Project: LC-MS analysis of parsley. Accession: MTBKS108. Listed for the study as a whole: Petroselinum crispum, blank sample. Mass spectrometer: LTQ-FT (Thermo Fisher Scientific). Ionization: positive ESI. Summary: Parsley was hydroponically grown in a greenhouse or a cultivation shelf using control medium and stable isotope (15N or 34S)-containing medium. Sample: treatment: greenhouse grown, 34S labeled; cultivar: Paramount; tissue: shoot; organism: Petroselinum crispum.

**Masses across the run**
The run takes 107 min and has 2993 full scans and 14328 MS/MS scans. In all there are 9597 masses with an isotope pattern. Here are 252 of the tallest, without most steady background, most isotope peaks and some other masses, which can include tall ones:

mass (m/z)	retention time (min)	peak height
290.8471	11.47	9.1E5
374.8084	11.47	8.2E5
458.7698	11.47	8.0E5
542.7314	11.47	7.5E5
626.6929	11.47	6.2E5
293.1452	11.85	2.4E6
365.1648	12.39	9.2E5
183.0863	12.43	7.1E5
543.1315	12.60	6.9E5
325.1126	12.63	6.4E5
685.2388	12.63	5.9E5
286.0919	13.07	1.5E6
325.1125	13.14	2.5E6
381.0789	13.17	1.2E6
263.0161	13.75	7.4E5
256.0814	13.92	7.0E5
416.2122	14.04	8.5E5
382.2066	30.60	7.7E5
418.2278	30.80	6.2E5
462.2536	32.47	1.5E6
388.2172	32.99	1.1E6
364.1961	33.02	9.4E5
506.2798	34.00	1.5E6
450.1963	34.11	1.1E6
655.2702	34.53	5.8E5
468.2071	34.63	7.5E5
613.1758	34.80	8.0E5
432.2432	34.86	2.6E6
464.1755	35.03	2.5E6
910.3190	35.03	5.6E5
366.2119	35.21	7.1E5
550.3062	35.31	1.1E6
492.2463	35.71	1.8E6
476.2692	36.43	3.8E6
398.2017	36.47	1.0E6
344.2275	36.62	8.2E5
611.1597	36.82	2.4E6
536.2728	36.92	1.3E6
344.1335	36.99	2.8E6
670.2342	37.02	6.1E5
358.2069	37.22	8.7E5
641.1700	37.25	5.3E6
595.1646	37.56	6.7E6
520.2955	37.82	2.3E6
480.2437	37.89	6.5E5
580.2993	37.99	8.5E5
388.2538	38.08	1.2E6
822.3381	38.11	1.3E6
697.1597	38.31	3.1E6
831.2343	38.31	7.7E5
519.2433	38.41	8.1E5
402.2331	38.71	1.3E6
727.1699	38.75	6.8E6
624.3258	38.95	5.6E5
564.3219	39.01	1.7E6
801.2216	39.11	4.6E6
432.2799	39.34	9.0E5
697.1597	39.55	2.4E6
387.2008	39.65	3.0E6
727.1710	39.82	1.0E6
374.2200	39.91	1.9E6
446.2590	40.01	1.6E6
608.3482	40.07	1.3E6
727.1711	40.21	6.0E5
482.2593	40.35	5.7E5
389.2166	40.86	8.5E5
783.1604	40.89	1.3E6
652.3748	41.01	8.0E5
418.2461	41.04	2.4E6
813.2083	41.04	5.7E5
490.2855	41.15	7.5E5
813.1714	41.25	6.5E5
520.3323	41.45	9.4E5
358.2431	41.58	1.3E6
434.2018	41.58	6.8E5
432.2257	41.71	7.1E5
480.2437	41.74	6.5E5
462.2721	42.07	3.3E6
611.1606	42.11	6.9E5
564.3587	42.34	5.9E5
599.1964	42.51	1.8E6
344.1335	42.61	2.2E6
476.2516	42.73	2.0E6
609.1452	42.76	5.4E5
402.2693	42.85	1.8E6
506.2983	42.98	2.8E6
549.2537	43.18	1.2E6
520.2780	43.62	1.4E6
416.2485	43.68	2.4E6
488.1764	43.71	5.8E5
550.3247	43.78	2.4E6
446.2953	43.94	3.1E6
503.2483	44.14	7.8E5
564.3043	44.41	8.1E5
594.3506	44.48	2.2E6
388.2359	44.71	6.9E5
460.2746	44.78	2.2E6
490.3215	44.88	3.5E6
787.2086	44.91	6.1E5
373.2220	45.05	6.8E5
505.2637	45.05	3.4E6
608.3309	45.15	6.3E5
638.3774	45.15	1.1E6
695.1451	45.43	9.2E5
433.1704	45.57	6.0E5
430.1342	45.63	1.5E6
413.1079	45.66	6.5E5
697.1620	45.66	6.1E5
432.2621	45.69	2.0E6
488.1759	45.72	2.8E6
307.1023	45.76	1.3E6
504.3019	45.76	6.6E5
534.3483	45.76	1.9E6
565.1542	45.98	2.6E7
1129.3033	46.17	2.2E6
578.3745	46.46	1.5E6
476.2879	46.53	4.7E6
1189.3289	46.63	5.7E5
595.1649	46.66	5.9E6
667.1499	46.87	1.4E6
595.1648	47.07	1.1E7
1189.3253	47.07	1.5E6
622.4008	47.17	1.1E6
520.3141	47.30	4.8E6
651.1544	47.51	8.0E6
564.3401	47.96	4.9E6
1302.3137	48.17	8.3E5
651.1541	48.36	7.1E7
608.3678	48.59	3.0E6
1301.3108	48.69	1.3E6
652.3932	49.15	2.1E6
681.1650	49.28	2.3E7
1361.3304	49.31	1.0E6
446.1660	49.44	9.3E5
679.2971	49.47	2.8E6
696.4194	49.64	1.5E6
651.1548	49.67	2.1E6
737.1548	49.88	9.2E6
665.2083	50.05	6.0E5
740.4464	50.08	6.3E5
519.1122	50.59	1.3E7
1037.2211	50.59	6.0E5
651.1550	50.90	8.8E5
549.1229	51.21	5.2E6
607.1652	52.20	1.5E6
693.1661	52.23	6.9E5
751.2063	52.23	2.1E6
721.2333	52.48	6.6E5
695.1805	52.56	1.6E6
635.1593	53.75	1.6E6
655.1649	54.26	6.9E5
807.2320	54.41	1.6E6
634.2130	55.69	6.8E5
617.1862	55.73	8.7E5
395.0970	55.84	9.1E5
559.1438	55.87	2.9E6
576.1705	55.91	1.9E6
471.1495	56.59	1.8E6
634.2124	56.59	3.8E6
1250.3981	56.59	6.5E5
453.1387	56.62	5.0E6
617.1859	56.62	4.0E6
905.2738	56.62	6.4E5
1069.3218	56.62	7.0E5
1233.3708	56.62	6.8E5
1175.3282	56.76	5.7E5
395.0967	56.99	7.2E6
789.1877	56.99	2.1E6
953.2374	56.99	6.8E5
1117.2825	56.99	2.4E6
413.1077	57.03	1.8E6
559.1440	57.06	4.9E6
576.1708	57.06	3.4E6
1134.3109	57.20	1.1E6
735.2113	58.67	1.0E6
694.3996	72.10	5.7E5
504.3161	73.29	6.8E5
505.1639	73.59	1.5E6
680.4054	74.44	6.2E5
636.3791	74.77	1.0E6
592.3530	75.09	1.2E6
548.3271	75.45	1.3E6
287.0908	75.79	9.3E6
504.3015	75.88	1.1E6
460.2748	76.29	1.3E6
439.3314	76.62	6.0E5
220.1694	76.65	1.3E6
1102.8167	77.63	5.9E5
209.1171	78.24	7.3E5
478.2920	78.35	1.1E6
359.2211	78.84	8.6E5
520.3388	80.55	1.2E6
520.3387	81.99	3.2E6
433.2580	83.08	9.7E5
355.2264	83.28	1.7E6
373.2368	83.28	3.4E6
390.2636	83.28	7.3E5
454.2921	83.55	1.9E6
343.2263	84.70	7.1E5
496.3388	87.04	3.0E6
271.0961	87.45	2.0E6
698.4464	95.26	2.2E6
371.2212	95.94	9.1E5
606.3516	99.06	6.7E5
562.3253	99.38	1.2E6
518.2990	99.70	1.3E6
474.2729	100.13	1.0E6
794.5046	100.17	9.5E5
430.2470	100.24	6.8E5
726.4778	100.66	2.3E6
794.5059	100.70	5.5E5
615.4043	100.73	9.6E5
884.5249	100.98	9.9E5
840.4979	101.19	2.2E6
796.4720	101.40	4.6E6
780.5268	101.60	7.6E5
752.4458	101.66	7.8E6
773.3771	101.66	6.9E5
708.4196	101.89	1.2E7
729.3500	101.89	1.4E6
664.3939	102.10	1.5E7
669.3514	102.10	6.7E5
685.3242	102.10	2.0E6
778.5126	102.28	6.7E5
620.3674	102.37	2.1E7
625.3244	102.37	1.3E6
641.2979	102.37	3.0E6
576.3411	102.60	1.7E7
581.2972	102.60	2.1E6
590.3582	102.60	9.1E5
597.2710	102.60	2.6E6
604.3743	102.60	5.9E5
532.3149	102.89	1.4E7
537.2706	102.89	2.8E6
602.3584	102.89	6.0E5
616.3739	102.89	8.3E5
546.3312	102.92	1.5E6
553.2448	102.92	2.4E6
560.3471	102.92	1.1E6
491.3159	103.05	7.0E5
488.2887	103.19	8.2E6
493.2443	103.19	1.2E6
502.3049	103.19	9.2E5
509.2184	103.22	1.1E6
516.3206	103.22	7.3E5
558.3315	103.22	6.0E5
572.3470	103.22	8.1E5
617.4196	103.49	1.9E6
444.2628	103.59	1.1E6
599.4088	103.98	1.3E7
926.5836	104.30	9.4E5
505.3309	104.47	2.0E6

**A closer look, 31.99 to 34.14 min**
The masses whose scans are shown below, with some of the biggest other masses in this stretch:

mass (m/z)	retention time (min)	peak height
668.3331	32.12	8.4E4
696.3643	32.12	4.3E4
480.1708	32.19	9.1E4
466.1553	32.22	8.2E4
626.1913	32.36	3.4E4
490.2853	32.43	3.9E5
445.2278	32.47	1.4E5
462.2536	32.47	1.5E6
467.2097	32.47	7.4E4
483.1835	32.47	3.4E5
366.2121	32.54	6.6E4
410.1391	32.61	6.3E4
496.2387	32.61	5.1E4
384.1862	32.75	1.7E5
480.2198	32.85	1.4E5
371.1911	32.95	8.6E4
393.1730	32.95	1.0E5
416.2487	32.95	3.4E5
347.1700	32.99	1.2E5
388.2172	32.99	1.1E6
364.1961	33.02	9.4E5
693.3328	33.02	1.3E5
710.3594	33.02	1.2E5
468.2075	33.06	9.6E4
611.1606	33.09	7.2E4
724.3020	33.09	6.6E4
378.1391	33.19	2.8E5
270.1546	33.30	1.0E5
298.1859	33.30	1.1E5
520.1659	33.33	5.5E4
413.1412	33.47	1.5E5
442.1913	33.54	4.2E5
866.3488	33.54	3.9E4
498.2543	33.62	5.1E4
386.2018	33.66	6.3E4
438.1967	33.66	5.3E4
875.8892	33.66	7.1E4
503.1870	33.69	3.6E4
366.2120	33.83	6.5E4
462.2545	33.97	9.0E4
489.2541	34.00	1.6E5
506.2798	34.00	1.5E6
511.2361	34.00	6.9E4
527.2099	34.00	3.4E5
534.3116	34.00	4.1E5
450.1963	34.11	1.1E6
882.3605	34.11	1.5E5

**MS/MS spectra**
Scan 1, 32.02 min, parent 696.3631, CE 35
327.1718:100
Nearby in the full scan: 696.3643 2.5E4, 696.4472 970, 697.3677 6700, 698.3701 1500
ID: Candidate ion formulas, none certain: C32H60NO11P2+ 0.19. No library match.

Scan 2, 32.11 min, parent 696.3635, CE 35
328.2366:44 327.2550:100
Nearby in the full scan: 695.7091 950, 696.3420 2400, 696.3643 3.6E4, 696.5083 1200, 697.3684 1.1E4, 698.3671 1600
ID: Candidate ion formulas, none certain: C41H50N3O7+ 0.10. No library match.

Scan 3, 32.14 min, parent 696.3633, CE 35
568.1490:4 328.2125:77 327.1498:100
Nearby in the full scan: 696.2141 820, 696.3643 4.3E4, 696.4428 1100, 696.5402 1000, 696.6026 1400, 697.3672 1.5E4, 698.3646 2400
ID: Candidate ion formulas, none certain: C41H50N3O7+ 0.10. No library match.

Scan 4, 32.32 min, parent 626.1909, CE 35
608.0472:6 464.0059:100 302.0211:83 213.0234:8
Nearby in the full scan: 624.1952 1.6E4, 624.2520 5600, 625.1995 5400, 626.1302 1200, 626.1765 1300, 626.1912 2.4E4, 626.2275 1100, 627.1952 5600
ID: Candidate ion formulas, none certain: C24H36NO18+ 0.11. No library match.

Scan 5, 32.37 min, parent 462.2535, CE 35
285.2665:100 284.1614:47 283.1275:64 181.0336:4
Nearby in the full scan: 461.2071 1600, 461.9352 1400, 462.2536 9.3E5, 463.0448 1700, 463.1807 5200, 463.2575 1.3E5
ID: Candidate ion formulas, none certain: C18H40NO12+ 0.28. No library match.

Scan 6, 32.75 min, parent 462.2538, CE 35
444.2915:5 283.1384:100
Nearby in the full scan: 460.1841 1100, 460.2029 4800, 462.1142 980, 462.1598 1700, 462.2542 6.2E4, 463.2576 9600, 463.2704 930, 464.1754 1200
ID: Candidate ion formulas, none certain: C18H40NO12+ 0.58. The first would be C18H36O12 as [M+NH4]+. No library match.

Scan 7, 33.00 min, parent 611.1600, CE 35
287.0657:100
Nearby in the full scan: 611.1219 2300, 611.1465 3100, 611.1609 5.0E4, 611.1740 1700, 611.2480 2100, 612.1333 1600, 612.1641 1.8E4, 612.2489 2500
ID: The ion is C27H31O16+. This scan alone may not settle the call. Much of the strong signal is not assigned to this ion.

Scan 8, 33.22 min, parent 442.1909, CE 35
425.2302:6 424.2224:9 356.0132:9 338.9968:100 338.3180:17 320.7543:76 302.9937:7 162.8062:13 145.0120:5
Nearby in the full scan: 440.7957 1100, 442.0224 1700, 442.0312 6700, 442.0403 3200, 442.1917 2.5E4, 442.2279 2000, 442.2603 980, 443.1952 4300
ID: The ion is C17H32NO12+. This scan alone may not settle the call. Much of the strong signal is not assigned to this ion.

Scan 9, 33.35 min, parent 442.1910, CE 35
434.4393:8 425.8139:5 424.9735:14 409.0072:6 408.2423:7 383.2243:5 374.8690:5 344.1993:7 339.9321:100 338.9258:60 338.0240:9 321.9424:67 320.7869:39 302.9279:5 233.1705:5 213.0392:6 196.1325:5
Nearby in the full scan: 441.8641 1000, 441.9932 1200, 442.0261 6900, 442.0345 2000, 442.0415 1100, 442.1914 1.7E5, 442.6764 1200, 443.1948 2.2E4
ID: The ion is C17H32NO12+. This scan alone may not settle the call. Much of the strong signal is not assigned to this ion.

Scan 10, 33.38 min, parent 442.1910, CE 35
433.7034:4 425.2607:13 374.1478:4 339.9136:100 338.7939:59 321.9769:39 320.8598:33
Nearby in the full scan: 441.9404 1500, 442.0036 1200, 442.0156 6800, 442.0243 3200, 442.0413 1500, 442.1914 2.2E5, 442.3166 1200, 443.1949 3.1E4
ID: The ion is C17H32NO12+. This scan alone may not settle the call. Much of the strong signal is not assigned to this ion.

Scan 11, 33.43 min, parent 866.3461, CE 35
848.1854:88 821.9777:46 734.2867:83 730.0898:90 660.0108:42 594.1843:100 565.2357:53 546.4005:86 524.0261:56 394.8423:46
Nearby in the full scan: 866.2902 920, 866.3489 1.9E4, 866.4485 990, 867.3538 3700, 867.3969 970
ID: Best ion formula, uncertain: C34H60NO24+. Another ion of the same compound would help confirm this.

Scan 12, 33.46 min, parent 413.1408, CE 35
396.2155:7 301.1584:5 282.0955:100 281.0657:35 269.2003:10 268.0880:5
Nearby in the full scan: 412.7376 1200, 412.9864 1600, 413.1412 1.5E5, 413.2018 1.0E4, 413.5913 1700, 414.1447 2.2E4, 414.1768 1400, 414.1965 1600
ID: No confident formula. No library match.

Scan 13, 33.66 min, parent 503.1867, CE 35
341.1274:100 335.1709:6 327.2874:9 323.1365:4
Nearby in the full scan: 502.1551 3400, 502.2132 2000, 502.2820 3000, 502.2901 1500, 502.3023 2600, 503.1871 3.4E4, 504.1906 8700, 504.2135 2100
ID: Candidate ion formulas, none certain: C21H31N2O12+ 0.42. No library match.

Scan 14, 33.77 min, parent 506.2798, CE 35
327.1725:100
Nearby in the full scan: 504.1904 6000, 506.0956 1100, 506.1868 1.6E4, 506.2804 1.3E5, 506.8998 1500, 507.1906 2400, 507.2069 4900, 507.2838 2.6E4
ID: Candidate ion formulas, none certain: C33H36N3O2+ 0.35. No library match.

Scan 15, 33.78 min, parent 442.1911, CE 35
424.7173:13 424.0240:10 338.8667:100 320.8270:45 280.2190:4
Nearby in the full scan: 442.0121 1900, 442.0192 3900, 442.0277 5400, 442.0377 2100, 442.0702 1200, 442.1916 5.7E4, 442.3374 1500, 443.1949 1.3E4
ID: The ion is C17H32NO12+. This scan alone may not settle the call. Much of the strong signal is not assigned to this ion.

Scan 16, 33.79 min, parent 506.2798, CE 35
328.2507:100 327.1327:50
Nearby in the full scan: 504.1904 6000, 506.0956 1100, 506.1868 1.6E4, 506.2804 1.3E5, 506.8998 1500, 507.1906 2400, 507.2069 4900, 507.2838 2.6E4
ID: No confident formula. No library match.

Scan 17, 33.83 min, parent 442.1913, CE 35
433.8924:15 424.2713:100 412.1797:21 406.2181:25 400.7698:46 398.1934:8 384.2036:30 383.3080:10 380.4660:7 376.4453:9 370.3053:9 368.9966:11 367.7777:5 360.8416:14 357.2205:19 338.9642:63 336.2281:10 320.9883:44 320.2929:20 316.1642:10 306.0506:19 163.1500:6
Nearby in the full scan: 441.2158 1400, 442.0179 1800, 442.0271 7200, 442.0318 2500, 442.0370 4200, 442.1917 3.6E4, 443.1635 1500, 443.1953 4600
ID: The ion is C17H32NO12+. This scan alone may not settle the call. Much of the strong signal is not assigned to this ion.

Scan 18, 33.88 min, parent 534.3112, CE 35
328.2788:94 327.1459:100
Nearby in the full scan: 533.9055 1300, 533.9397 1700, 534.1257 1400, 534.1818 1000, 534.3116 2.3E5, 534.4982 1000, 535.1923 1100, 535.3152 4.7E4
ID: No confident formula. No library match.

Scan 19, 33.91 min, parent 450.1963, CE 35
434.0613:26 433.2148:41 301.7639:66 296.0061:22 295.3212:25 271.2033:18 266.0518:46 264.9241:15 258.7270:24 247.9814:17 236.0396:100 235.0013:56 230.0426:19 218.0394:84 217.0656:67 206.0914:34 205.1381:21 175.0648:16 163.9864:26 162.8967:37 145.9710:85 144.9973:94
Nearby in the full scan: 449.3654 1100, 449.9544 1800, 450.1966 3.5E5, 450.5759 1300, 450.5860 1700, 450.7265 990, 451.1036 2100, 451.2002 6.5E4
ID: The ion is C19H32NO11+. This scan alone may not settle the call. Much of the strong signal is not assigned to this ion.

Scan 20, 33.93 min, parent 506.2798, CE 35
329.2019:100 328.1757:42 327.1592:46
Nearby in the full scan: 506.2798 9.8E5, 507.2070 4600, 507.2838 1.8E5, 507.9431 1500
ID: Candidate ion formulas, none certain: C24H46NO6P2+ 0.33. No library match.

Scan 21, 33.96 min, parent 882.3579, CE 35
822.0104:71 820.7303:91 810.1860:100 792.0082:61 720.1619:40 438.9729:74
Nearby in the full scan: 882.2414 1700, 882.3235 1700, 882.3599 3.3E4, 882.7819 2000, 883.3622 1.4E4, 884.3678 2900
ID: The ion is C38H60NO22+. Another ion of the same compound would help confirm this. Much of the strong signal is not assigned to this ion.

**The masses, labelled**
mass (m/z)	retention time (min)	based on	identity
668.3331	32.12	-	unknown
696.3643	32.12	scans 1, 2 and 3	unknown
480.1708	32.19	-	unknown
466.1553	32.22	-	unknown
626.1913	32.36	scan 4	unknown
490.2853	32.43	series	probably an ethoxylated polymer, one of a series with steps of C2H4O
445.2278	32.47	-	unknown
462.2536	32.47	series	probably an ethoxylated polymer, one of a series with steps of C2H4O
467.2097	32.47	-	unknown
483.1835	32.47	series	probably an ethoxylated polymer, one of a series with steps of C2H4O
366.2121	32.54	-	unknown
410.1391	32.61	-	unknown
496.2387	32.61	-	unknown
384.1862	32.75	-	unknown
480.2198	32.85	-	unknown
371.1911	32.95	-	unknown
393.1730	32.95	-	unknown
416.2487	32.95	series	probably an ethoxylated polymer, one of a series with steps of C2H4O
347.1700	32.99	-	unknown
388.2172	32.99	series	probably an ethoxylated polymer, one of a series with steps of C2H4O
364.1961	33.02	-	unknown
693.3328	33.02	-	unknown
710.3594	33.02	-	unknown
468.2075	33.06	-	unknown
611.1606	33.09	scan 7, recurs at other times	probably C27H31O16+ (the spectrum may be mixed) (perhaps background, or a peak's tail)
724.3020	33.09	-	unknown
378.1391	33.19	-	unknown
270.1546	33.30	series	probably an ethoxylated polymer, one of a series with steps of C2H4O
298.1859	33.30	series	probably an ethoxylated polymer, one of a series with steps of C2H4O
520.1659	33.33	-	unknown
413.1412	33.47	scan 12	unknown
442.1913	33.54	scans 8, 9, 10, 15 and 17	probably C17H32NO12+ (the spectrum may be mixed)
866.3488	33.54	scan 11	tentatively C34H60NO24+
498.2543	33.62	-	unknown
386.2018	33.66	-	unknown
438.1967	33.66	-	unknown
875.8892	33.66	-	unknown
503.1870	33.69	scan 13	unknown
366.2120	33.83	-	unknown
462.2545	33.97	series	probably an ethoxylated polymer, one of a series with steps of C2H4O
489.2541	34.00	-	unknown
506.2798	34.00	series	probably an ethoxylated polymer, one of a series with steps of C2H4O
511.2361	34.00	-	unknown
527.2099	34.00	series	probably an ethoxylated polymer, one of a series with steps of C2H4O
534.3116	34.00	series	probably an ethoxylated polymer, one of a series with steps of C2H4O
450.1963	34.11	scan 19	probably C19H32NO11+ (the spectrum may be mixed)
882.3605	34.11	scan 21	probably C38H60NO22+ (the spectrum may be mixed)